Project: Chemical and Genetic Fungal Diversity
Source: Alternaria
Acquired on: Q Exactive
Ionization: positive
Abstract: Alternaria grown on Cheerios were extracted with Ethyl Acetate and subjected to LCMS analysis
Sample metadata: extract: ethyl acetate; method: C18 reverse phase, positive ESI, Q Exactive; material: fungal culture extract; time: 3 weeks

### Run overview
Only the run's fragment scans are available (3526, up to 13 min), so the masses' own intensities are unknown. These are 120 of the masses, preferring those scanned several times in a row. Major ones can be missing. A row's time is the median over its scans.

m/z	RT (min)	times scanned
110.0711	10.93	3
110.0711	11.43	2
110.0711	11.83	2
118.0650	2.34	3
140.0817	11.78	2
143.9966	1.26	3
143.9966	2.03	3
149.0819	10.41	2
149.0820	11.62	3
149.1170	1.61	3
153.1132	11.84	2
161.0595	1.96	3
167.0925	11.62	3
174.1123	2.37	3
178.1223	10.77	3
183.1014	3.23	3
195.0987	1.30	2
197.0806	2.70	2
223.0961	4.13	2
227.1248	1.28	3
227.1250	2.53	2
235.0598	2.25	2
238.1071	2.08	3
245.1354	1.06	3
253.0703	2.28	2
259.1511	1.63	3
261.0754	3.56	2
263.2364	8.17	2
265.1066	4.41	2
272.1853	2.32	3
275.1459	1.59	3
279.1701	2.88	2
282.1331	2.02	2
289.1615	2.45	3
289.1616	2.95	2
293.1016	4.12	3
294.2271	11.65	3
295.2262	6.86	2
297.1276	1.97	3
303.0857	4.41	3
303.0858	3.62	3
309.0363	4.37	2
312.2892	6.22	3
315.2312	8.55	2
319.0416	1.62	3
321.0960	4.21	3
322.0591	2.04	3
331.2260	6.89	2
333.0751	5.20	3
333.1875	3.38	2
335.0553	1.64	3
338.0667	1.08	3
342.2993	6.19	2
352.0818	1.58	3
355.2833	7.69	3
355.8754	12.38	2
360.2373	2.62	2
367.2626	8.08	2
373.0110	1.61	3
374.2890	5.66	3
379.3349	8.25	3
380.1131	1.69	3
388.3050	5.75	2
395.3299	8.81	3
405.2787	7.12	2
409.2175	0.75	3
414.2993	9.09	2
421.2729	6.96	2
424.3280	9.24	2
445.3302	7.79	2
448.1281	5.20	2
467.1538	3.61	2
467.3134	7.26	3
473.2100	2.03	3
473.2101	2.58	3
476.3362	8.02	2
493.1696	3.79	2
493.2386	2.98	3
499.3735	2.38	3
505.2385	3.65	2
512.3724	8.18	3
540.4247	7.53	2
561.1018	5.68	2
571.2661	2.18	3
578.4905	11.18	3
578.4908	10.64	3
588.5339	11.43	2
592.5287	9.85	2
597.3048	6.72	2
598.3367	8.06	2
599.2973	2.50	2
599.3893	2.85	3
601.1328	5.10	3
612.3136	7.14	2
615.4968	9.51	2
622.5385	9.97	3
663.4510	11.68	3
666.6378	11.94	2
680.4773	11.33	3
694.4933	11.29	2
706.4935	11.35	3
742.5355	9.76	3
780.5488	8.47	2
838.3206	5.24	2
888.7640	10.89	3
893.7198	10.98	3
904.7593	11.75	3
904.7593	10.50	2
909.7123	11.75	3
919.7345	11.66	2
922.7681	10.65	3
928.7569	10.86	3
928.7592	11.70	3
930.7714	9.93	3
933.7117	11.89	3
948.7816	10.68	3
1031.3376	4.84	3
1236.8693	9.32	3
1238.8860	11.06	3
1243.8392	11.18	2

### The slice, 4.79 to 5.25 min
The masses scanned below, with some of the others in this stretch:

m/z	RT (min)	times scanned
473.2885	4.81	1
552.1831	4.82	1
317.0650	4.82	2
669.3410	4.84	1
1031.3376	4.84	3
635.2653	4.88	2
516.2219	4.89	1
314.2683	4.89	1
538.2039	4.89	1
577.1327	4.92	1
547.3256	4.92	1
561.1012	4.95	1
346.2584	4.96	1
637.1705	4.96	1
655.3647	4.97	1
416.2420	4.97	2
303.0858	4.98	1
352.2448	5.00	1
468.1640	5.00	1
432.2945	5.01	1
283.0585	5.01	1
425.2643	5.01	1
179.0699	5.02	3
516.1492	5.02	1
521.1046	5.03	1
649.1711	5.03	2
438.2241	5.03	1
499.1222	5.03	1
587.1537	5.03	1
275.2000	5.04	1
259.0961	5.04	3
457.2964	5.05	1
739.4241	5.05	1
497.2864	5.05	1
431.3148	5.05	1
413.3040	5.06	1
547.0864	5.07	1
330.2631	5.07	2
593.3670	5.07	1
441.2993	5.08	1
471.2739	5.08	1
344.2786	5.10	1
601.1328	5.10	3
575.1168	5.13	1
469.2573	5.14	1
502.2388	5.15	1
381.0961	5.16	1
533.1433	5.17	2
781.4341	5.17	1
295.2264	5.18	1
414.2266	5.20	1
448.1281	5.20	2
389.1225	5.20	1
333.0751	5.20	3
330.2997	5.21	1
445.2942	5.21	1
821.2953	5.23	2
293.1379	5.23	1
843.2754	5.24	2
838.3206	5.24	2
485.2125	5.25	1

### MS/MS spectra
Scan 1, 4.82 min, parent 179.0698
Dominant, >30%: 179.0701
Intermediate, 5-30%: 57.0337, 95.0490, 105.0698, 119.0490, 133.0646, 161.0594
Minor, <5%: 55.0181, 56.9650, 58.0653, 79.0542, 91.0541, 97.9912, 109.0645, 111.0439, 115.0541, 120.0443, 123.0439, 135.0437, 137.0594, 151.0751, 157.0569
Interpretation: Ion C10H11O3+, likely [M+H]+ of C10H10O3; structure open.
Annotated peaks:
  m/z 55.0181 C3H3O+
  m/z 57.0337 C3H5O+
  m/z 79.0542 C6H7+
  m/z 91.0541 C7H7+ (loss of C3H4O3)
  m/z 95.0490 C6H7O+ (loss of C4H4O2)
  m/z 105.0698 C8H9+ (loss of C2H2O3)
  m/z 109.0645 C7H9O+ (loss of C3H2O2)
  m/z 111.0439 C6H7O2+ (loss of C4H4O)
  m/z 115.0541 C9H7+ (loss of CH2O2 + H2O)
  m/z 119.0490 C8H7O+ (loss of C2H4O2)
  m/z 123.0439 C7H7O2+ (loss of C3H4O)
  m/z 133.0646 C9H9O+ (loss of CH2O2)
  m/z 135.0437 C8H7O2+ (loss of C2H4O)
  m/z 137.0594 C8H9O2+ (loss of C2H2O)
  m/z 151.0751 C9H11O2+ (loss of CO)
  m/z 161.0594 C10H9O2+ (loss of H2O)
  m/z 179.0701 C10H11O3+ precursor

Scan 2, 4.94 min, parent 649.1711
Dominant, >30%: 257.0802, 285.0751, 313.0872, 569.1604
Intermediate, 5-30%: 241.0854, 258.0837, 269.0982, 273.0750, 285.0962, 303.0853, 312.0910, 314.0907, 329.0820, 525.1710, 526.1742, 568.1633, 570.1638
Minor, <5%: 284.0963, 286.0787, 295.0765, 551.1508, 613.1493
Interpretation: Formula candidates: C25H33N2O18+ 0.49. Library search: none.

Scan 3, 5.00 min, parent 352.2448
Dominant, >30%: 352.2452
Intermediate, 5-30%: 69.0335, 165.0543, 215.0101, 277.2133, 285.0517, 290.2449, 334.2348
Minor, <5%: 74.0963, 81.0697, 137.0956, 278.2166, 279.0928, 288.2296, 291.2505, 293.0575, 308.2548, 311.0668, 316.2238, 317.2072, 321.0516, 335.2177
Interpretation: Ion C18H35NNaO4+, likely [M+Na]+ of C18H35NO4; structure open.
Annotated peaks:
  m/z 69.0335 C4H5O+
  m/z 74.0963 C4H12N+
  m/z 137.0956 C9H13O+
  m/z 277.2133 C16H30NaO2+ (loss of C2H5NO2)
  m/z 290.2449 C17H33NNaO+ (loss of CH2O3)
  m/z 308.2548 C17H35NNaO2+ (loss of CO2)
  m/z 334.2348 C18H33NNaO3+ (loss of H2O)
  m/z 335.2177 C18H32NaO4+ (loss of NH3)
  m/z 352.2452 C18H35NNaO4+ precursor

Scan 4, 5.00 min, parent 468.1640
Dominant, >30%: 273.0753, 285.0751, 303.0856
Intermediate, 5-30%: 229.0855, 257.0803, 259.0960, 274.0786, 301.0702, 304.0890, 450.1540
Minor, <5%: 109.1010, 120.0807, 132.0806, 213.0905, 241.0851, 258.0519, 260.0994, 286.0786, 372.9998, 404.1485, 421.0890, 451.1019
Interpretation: The ion is C25H26NO8+.
Annotated peaks:
  m/z 132.0806 C9H10N+
  m/z 229.0855 C14H13O3+
  m/z 257.0803 C15H13O4+
  m/z 259.0960 C15H15O4+
  m/z 273.0753 C15H13O5+
  m/z 285.0751 C16H13O5+
  m/z 301.0702 C16H13O6+
  m/z 303.0856 C16H15O6+
  m/z 450.1540 C25H24NO7+ (loss of H2O)

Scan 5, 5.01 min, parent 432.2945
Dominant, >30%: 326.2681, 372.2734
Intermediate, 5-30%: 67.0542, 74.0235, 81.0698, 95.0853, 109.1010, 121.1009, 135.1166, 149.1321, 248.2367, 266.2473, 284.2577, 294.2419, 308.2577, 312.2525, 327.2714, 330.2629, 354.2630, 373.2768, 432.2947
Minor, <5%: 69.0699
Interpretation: Ion C22H42NO7+, likely [M+H]+ of C22H41NO7; structure open.
Annotated peaks:
  m/z 67.0542 C5H7+
  m/z 69.0699 C5H9+
  m/z 74.0235 C2H4NO2+
  m/z 81.0698 C6H9+
  m/z 95.0853 C7H11+
  m/z 109.1010 C8H13+
  m/z 121.1009 C9H13+
  m/z 135.1166 C10H15+
  m/z 149.1321 C11H17+
  m/z 248.2367 C17H30N+
  m/z 266.2473 C17H32NO+
  m/z 284.2577 C17H34NO2+
  m/z 294.2419 C18H32NO2+
  m/z 308.2577 C19H34NO2+
  m/z 312.2525 C18H34NO3+
  m/z 326.2681 C19H36NO3+
  m/z 330.2629 C18H36NO4+
  m/z 354.2630 C20H36NO4+ (loss of C2H6O3)
  m/z 372.2734 C20H38NO5+ (loss of C2H4O2)
  m/z 432.2947 C22H42NO7+ precursor

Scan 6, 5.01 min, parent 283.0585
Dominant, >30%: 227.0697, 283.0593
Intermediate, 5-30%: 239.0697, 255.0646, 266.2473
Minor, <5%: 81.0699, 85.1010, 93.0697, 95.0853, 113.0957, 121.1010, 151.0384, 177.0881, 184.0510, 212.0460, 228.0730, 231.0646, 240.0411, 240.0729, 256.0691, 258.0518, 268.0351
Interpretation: Mass differences fit CO to 255.0646, CO2 to 239.0697. Formula candidates: C16H11O5+ 0.32; C8H15N2O7S+ 0.08. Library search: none.

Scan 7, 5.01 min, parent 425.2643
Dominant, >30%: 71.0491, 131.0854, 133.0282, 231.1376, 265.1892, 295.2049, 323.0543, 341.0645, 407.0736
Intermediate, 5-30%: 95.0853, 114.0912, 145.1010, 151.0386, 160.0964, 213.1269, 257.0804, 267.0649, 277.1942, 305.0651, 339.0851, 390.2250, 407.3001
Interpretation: Tentatively Berkedrimane B, CC(=O)NC(C(=O)OC1CCC(C)(C)C2CC=C3C(=O)OCC3(O)C12C)C(C)C (C22H33NO6, [M+NH4]+). Likely class: Naphthofurans.
Annotated peaks:
  m/z 71.0491 C4H7O+
  m/z 95.0853 C7H11+
  m/z 114.0912 C6H12NO+
  m/z 131.0854 C10H11+
  m/z 133.0282 C8H5O2+
  m/z 145.1010 C11H13+
  m/z 151.0386 C8H7O3+
  m/z 160.0964 C7H14NO3+
  m/z 213.1269 C15H17O+
  m/z 231.1376 C15H19O2+
  m/z 277.1942 C21H25+
  m/z 295.2049 C21H27O+
Candidates for C22H33NO6 [M+NH4]+, with the chance of each:
  Berkedrimane B, CC(=O)NC(C(=O)OC1CCC(C)(C)C2CC=C3C(=O)OCC3(O)C12C)C(C)C 0.52
  Minioluteumide D, CC(=O)NC(C(=O)OC1CCC(C)(C)C2CC(O)C3=C(COC3=O)C12C)C(C)C 0.07
  Minioluteumide E, CC(=O)NC(C(=O)OC1CC2C(C)(C)CCC(O)C2(C)C2=C1C(=O)OC2)C(C)C 0.04
  other 0.37

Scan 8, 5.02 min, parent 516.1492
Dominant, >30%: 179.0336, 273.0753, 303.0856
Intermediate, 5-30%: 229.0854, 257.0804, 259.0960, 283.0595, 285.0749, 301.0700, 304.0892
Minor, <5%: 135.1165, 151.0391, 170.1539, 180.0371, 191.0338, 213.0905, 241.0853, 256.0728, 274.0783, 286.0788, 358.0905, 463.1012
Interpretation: Ion C25H26NO11+, likely [M+NH4]+ of C25H22O11; structure open.
Annotated peaks:
  m/z 179.0336 C9H7O4+
  m/z 229.0854 C14H13O3+
  m/z 257.0804 C15H13O4+
  m/z 259.0960 C15H15O4+
  m/z 273.0753 C15H13O5+
  m/z 283.0595 C16H11O5+
  m/z 285.0749 C16H13O5+
  m/z 301.0700 C16H13O6+
  m/z 303.0856 C16H15O6+
  m/z 463.1012 C25H19O9+ (loss of 2 H2O + NH3)

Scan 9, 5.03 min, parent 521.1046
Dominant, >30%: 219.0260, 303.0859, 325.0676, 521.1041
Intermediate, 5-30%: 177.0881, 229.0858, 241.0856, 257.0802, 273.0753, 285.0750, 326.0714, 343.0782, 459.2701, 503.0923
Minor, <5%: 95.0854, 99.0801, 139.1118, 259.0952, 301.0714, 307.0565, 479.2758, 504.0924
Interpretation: Elutes with scan 8, and the two masses fit one molecule, C25H22O11, as [M+NH4]+ there and [M+Na]+ here. The ion is then C25H22NaO11+.
Annotated peaks:
  m/z 95.0854 C7H11+
  m/z 99.0801 C6H11O+
  m/z 139.1118 C9H15O+
  m/z 177.0881 C9H14NaO2+
  m/z 219.0260 C9H8NaO5+
  m/z 229.0858 C14H13O3+
  m/z 241.0856 C15H13O3+
  m/z 257.0802 C15H13O4+
  m/z 259.0952 C15H15O4+
  m/z 273.0753 C15H13O5+
  m/z 285.0750 C16H13O5+
  m/z 301.0714 C16H13O6+
  m/z 303.0859 C16H15O6+
  m/z 307.0565 C16H12NaO5+
  m/z 325.0676 C16H14NaO6+
  m/z 343.0782 C16H16NaO7+
  m/z 503.0923 C25H20NaO10+ (loss of H2O)
  m/z 521.1041 C25H22NaO11+ precursor

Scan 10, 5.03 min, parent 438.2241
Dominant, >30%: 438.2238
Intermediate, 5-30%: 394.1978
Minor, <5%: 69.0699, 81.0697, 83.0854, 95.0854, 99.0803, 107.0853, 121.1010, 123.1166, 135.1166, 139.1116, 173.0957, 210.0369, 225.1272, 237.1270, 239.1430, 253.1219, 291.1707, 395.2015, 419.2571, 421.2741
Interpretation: Ion C24H33NNaO5+, likely [M+Na]+ of C24H33NO5; structure open.
Annotated peaks:
  m/z 69.0699 C5H9+
  m/z 81.0697 C6H9+
  m/z 83.0854 C6H11+
  m/z 95.0854 C7H11+
  m/z 99.0803 C6H11O+
  m/z 107.0853 C8H11+
  m/z 121.1010 C9H13+
  m/z 123.1166 C9H15+
  m/z 135.1166 C10H15+
  m/z 139.1116 C9H15O+
  m/z 173.0957 C12H13O+
  m/z 210.0369 C7H9NNaO5+
  m/z 225.1272 C16H17O+
  m/z 237.1270 C17H17O+
  m/z 239.1430 C17H19O+
  m/z 253.1219 C17H17O2+
  m/z 291.1707 C19H24NaO+
  m/z 394.1978 C22H29NNaO4+ (loss of C2H4O)
  m/z 438.2238 C24H33NNaO5+ precursor

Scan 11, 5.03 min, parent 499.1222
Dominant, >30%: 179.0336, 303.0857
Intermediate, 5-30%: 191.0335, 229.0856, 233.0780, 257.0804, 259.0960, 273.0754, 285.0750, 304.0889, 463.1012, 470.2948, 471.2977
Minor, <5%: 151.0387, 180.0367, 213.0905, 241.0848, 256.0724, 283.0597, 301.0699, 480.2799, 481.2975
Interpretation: Elutes with scan 8, and together they fit one molecule, C25H22O11, as [M+NH4]+ there and [M+H]+ here. So this ion is probably C25H23O11+.
Annotated peaks:
  m/z 179.0336 C9H7O4+
  m/z 191.0335 C10H7O4+
  m/z 229.0856 C14H13O3+
  m/z 257.0804 C15H13O4+
  m/z 259.0960 C15H15O4+
  m/z 273.0754 C15H13O5+
  m/z 285.0750 C16H13O5+
  m/z 301.0699 C16H13O6+
  m/z 303.0857 C16H15O6+
  m/z 463.1012 C25H19O9+ (loss of 2 H2O)

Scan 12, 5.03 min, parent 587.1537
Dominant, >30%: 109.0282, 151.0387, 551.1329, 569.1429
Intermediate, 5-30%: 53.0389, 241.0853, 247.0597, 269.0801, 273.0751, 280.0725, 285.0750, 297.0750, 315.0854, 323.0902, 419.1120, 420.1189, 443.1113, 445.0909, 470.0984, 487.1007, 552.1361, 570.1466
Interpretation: The ion is C32H27O11+.
Annotated peaks:
  m/z 53.0389 C4H5+
  m/z 109.0282 C6H5O2+
  m/z 151.0387 C8H7O3+
  m/z 241.0853 C15H13O3+
  m/z 247.0597 C13H11O5+
  m/z 269.0801 C16H13O4+
  m/z 273.0751 C15H13O5+
  m/z 285.0750 C16H13O5+
  m/z 297.0750 C17H13O5+
  m/z 315.0854 C17H15O6+
  m/z 323.0902 C19H15O5+
  m/z 419.1120 C24H19O7+
  m/z 443.1113 C26H19O7+
  m/z 445.0909 C25H17O8+
  m/z 487.1007 C27H19O9+
  m/z 551.1329 C32H23O9+ (loss of 2 H2O)
  m/z 569.1429 C32H25O10+ (loss of H2O)

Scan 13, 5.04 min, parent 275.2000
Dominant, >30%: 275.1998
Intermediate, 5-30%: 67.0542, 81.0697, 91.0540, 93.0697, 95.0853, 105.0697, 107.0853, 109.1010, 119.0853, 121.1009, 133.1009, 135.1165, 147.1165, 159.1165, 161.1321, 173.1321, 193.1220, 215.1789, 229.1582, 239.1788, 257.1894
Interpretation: The ion is C18H27O2+. Likely class: Fatty Acyls.
Annotated peaks:
  m/z 67.0542 C5H7+
  m/z 81.0697 C6H9+
  m/z 91.0540 C7H7+
  m/z 93.0697 C7H9+
  m/z 95.0853 C7H11+
  m/z 105.0697 C8H9+
  m/z 107.0853 C8H11+
  m/z 109.1010 C8H13+
  m/z 119.0853 C9H11+
  m/z 121.1009 C9H13+
  m/z 133.1009 C10H13+
  m/z 135.1165 C10H15+
  m/z 147.1165 C11H15+
  m/z 159.1165 C12H15+
  m/z 161.1321 C12H17+
  m/z 173.1321 C13H17+
  m/z 193.1220 C12H17O2+ (loss of C6H10)
  m/z 215.1789 C16H23+ (loss of C2H4O2)
  m/z 229.1582 C16H21O+ (loss of C2H6O)
  m/z 239.1788 C18H23+ (loss of 2 H2O)
  m/z 257.1894 C18H25O+ (loss of H2O)
  m/z 275.1998 C18H27O2+ precursor

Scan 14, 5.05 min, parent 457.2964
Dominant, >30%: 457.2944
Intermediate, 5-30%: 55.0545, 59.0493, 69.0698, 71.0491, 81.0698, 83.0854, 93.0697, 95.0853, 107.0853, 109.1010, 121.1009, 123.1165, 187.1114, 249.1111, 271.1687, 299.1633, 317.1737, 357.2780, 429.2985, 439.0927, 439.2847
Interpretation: By mass alone: 123.1165 C9H15+, 121.1009 C9H13+, 109.1010 C8H13+, 107.0853 C8H11+, 95.0853 C7H11+, 93.0697 C7H9+, 83.0854 C6H11+, 81.0698 C6H9+, 71.0491 C4H7O+, 69.0698 C5H9+, 59.0493 C3H7O+, 55.0545 C4H7+. Formula: undetermined. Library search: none.

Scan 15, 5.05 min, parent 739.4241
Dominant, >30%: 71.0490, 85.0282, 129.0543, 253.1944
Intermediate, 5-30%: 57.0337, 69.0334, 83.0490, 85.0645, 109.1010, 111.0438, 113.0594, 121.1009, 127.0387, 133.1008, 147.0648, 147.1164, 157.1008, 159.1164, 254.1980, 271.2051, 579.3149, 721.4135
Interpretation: [M+H]+ of C39H62O13; a weak lead is CC1OC(OC2C(OC3CCC4(C)C(=CCC5C4CCC4(C)C5CC5OC6(CCC(CO)CO6)C(C)C54)C3)OC(CO)C(O)C2O)C(O)C(O)C1O or something close to it. Likely class: Steroids and steroid derivatives.
Annotated peaks:
  m/z 57.0337 C3H5O+
  m/z 69.0334 C4H5O+
  m/z 71.0490 C4H7O+
  m/z 83.0490 C5H7O+
  m/z 85.0282 C4H5O2+
  m/z 85.0645 C5H9O+
  m/z 109.1010 C8H13+
  m/z 111.0438 C6H7O2+
  m/z 113.0594 C6H9O2+
  m/z 121.1009 C9H13+
  m/z 127.0387 C6H7O3+
  m/z 129.0543 C6H9O3+
  m/z 133.1008 C10H13+
  m/z 147.0648 C6H11O4+
  m/z 147.1164 C11H15+
  m/z 157.1008 C12H13+
  m/z 159.1164 C12H15+
  m/z 253.1944 C19H25+
  m/z 271.2051 C19H27O+
  m/z 579.3149 C31H47O10+
  m/z 721.4135 C39H61O12+ (loss of H2O)

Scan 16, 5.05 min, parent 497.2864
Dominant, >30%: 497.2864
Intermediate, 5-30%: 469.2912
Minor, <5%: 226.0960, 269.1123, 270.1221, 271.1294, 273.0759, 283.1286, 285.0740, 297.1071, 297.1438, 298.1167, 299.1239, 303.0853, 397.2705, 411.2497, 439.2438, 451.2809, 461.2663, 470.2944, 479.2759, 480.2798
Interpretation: Ion C28H42NaO6+, likely [M+Na]+ of C28H42O6; structure open. A better scan would help confirm this.
Annotated peaks:
  m/z 411.2497 C24H36NaO4+ (loss of C4H6O2)
  m/z 451.2809 C27H40NaO4+ (loss of CH2O2)
  m/z 469.2912 C27H42NaO5+ (loss of CO)
  m/z 479.2759 C28H40NaO5+ (loss of H2O)
  m/z 497.2864 C28H42NaO6+ precursor

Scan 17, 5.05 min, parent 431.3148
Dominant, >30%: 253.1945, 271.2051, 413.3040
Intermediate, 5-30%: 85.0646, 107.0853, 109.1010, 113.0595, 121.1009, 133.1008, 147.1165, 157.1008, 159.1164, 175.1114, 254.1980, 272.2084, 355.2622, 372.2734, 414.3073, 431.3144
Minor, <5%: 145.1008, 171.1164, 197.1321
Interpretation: The ion is C27H43O4+. Likely class: Steroids and steroid derivatives.
Annotated peaks:
  m/z 85.0646 C5H9O+
  m/z 107.0853 C8H11+
  m/z 109.1010 C8H13+
  m/z 113.0595 C6H9O2+
  m/z 121.1009 C9H13+
  m/z 133.1008 C10H13+
  m/z 145.1008 C11H13+
  m/z 147.1165 C11H15+
  m/z 157.1008 C12H13+
  m/z 159.1164 C12H15+
  m/z 171.1164 C13H15+
  m/z 175.1114 C12H15O+
  m/z 253.1945 C19H25+
  m/z 271.2051 C19H27O+
  m/z 355.2622 C24H35O2+ (loss of C3H8O2)
  m/z 413.3040 C27H41O3+ (loss of H2O)
  m/z 431.3144 C27H43O4+ precursor

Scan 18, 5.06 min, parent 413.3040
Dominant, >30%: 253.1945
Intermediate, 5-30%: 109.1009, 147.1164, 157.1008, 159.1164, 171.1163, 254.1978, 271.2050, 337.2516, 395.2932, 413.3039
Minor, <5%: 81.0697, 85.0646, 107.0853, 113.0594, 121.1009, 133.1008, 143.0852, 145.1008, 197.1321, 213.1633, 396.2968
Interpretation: Level 3: related to the [M+H-H2O]+ ion of diosgenin, CC1CCC2(OC1)OC1CC3C4CC=C5CC(O)CCC5(C)C4CCC3(C)C1C2C, with +O (+15.9949 Da). That gives C27H41O3+. The formula is firmer than the structure.
Annotated peaks:
  m/z 81.0697 C6H9+
  m/z 107.0853 C8H11+
  m/z 109.1009 C8H13+
  m/z 121.1009 C9H13+
  m/z 133.1008 C10H13+
  m/z 143.0852 C11H11+
  m/z 145.1008 C11H13+
  m/z 147.1164 C11H15+
  m/z 157.1008 C12H13+
  m/z 159.1164 C12H15+
  m/z 171.1163 C13H15+
  m/z 213.1633 C16H21+
  m/z 253.1945 C19H25+
  m/z 271.2050 C19H27O+
  m/z 395.2932 C27H39O2+ (loss of H2O)
  m/z 413.3039 C27H41O3+ precursor

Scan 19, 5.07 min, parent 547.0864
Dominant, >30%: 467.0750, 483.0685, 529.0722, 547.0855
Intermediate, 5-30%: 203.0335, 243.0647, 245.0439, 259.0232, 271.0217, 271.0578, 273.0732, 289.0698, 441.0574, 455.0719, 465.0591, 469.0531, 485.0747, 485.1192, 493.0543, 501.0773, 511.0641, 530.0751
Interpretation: Ion C28H19O12+, likely [M+H]+ of C28H18O12; structure open.
Annotated peaks:
  m/z 203.0335 C11H7O4+
  m/z 243.0647 C14H11O4+
  m/z 245.0439 C13H9O5+
  m/z 259.0232 C13H7O6+
  m/z 467.0750 C27H15O8+ (loss of CH4O4)
  m/z 483.0685 C27H15O9+ (loss of CH2O2 + H2O)
  m/z 511.0641 C28H15O10+ (loss of 2 H2O)
  m/z 547.0855 C28H19O12+ precursor

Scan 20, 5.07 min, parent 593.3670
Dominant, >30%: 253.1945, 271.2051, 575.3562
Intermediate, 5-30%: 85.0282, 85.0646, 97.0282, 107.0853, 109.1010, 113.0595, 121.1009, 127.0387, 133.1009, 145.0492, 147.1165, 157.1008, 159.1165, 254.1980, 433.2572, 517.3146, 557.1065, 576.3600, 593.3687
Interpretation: The ion is C33H53O9+. Likely class: Steroids and steroid derivatives.
Annotated peaks:
  m/z 85.0282 C4H5O2+
  m/z 85.0646 C5H9O+
  m/z 97.0282 C5H5O2+
  m/z 107.0853 C8H11+
  m/z 109.1010 C8H13+
  m/z 113.0595 C6H9O2+
  m/z 121.1009 C9H13+
  m/z 127.0387 C6H7O3+
  m/z 133.1009 C10H13+
  m/z 145.0492 C6H9O4+
  m/z 147.1165 C11H15+
  m/z 157.1008 C12H13+
  m/z 159.1165 C12H15+
  m/z 253.1945 C19H25+
  m/z 271.2051 C19H27O+
  m/z 433.2572 C25H37O6+
  m/z 517.3146 C30H45O7+ (loss of C3H8O2)
  m/z 575.3562 C33H51O8+ (loss of H2O)
  m/z 593.3687 C33H53O9+ precursor

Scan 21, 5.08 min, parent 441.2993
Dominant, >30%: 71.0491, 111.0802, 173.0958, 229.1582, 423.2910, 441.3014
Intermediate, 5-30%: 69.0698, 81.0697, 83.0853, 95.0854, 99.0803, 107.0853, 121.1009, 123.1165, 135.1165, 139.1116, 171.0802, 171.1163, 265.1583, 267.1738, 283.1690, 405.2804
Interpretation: The ion is C28H41O4+.
Annotated peaks:
  m/z 69.0698 C5H9+
  m/z 71.0491 C4H7O+
  m/z 81.0697 C6H9+
  m/z 83.0853 C6H11+
  m/z 95.0854 C7H11+
  m/z 99.0803 C6H11O+
  m/z 107.0853 C8H11+
  m/z 111.0802 C7H11O+
  m/z 121.1009 C9H13+
  m/z 123.1165 C9H15+
  m/z 135.1165 C10H15+
  m/z 139.1116 C9H15O+
  m/z 171.0802 C12H11O+
  m/z 171.1163 C13H15+
  m/z 173.0958 C12H13O+
  m/z 229.1582 C16H21O+
  m/z 265.1583 C19H21O+
  m/z 267.1738 C19H23O+
  m/z 283.1690 C19H23O2+
  m/z 441.3014 C28H41O4+ precursor

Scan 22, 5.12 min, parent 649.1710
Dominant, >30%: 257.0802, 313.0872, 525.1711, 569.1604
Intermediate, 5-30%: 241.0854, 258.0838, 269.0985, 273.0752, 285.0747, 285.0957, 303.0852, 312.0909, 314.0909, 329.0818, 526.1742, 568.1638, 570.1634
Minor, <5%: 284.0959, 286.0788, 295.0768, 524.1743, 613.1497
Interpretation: Formula candidates: C25H33N2O18+ 0.59. If C25H33N2O18+: fragment formulas: 613.1497 C25H29N2O16+, 569.1604 C24H29N2O14+, 525.1711 C23H29N2O12+, 524.1743 C24H30NO12+, 329.0818 C9H17N2O11+, 313.0872 C9H17N2O10+, 312.0909 C10H18NO10+, 303.0852 C16H15O6+, 285.0957 C13H17O7+, 285.0747 C16H13O5+, 273.0752 C15H13O5+, 269.0985 C8H17N2O8+, 257.0802 C15H13O4+, 241.0854 C15H13O3+. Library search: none.

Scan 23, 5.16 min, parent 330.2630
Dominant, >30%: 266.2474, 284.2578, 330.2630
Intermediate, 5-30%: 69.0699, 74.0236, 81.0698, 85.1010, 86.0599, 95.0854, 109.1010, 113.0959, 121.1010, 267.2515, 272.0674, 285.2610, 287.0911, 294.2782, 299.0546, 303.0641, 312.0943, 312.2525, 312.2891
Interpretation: Elutes with scan 3, and the two masses fit one molecule, C18H35NO4, as [M+Na]+ there and [M+H]+ here. So this ion is probably C18H36NO4+.
Annotated peaks:
  m/z 69.0699 C5H9+
  m/z 74.0236 C2H4NO2+
  m/z 81.0698 C6H9+
  m/z 85.1010 C6H13+
  m/z 86.0599 C4H8NO+
  m/z 95.0854 C7H11+
  m/z 109.1010 C8H13+
  m/z 113.0959 C7H13O+
  m/z 121.1010 C9H13+
  m/z 266.2474 C17H32NO+ (loss of CH2O2 + H2O)
  m/z 284.2578 C17H34NO2+ (loss of CH2O2)
  m/z 312.2525 C18H34NO3+ (loss of H2O)
  m/z 330.2630 C18H36NO4+ precursor
Candidates for C18H35NO4 [M+H]+, with the chance of each:
  2-aminooctadecanedioic acid, NC(CCCCCCCCCCCCCCCC(=O)O)C(=O)O 0.19
  other 0.81

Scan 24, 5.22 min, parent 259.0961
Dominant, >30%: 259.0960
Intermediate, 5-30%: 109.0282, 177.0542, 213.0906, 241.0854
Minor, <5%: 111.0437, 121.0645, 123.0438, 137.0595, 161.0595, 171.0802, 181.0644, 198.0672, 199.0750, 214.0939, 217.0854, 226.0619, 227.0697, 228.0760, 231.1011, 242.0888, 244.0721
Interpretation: Ion C15H15O4+, likely [M+H]+ of C15H14O4; structure open.
Annotated peaks:
  m/z 109.0282 C6H5O2+
  m/z 121.0645 C8H9O+
  m/z 123.0438 C7H7O2+
  m/z 137.0595 C8H9O2+
  m/z 161.0595 C10H9O2+ (loss of C5H6O2)
  m/z 171.0802 C12H11O+ (loss of C3H4O3)
  m/z 177.0542 C10H9O3+ (loss of C5H6O)
  m/z 181.0644 C13H9O+ (loss of C2H6O3)
  m/z 198.0672 C13H10O2+•
  m/z 199.0750 C13H11O2+ (loss of C2H4O2)
  m/z 213.0906 C14H13O2+ (loss of CH2O2)
  m/z 217.0854 C13H13O3+ (loss of C2H2O)
  m/z 227.0697 C14H11O3+ (loss of CH4O)
  m/z 231.1011 C14H15O3+ (loss of CO)
  m/z 241.0854 C15H13O3+ (loss of H2O)
  m/z 259.0960 C15H15O4+ precursor

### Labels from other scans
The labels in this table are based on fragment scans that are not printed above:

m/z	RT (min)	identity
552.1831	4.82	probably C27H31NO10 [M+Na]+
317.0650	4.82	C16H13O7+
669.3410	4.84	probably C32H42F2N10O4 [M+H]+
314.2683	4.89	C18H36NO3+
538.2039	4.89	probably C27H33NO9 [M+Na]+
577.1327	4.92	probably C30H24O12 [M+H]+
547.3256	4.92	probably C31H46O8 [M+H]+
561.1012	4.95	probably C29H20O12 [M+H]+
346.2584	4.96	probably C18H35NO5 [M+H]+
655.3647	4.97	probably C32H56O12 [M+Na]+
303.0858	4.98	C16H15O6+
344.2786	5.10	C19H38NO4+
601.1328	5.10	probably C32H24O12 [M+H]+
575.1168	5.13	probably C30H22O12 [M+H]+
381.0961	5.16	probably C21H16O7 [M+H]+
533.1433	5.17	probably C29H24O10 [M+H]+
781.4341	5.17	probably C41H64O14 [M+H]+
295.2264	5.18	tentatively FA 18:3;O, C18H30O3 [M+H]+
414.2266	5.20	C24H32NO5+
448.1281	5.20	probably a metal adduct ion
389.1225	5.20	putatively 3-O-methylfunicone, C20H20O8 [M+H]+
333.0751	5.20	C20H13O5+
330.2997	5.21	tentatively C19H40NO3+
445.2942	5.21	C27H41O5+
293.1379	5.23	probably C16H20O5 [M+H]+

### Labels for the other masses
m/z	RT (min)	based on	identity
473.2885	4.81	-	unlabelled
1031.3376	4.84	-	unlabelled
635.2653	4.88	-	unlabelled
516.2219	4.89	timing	probably [M+H]+ of the molecule that gives 538.2039 (C27H33NO9)
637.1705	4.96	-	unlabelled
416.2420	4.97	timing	probably [M+H]+ of the molecule that gives 438.2241 (C24H33NO5)
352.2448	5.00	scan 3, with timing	probably [M+Na]+ of the molecule that gives 330.2631 (C18H35NO4)
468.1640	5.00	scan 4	C25H26NO8+
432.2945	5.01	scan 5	probably C22H41NO7 [M+H]+
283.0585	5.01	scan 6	unlabelled
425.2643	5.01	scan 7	tentatively Berkedrimane B, C22H33NO6 [M+NH4]+
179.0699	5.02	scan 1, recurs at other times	probably C10H10O3 [M+H]+ (perhaps background, or a peak's tail)
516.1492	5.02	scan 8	probably C25H22O11 [M+NH4]+
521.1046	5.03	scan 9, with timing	probably [M+Na]+ of the molecule that gives 516.1492 (C25H22O11)
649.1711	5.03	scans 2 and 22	unlabelled
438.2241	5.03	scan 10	probably C24H33NO5 [M+Na]+
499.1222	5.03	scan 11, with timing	probably [M+H]+ of the molecule that gives 516.1492 (C25H22O11)
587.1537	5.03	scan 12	C32H27O11+
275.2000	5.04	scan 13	C18H27O2+
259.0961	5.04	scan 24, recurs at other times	probably C15H14O4 [M+H]+ (perhaps background, or a peak's tail)
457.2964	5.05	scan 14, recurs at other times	unlabelled (perhaps background, or a peak's tail)
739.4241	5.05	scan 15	tentatively CC1OC(OC2C(OC3CCC4(C)C(=CCC5C4CCC4(C)C5CC5OC6(CCC(CO)CO6)C(C)C54)C3)OC(CO)C(O)C2O)C(O)C(O)C1O or an isomer, C39H62O13 [M+H]+
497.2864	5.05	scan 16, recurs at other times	probably C28H42O6 [M+Na]+ (perhaps background, or a peak's tail)
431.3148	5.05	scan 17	C27H43O4+
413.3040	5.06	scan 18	C27H41O3+
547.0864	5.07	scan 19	probably C28H18O12 [M+H]+
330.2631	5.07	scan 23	probably C18H35NO4 [M+H]+
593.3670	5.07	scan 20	C33H53O9+
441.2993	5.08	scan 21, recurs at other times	C28H41O4+ (perhaps background, or a peak's tail)
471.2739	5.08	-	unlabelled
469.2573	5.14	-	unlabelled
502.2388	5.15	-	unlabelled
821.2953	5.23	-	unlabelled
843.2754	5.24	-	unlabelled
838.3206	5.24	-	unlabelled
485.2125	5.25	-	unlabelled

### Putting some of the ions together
- At 4.89 min, 2 masses probably come from one molecule, C27H33NO9: 538.2039 [M+Na]+ and 516.2219 [M+H]+.
- At 5.02 min, 3 masses probably come from one molecule, C25H22O11: 516.1492 [M+NH4]+, 499.1222 [M+H]+ and 521.1046 [M+Na]+.
- At 5.03 min, 2 masses probably come from one molecule, C24H33NO5: 438.2241 [M+Na]+ and 416.2420 [M+H]+.
- At 5.07 min, 2 masses probably come from one molecule, C18H35NO4: 330.2631 [M+H]+ and 352.2448 [M+Na]+.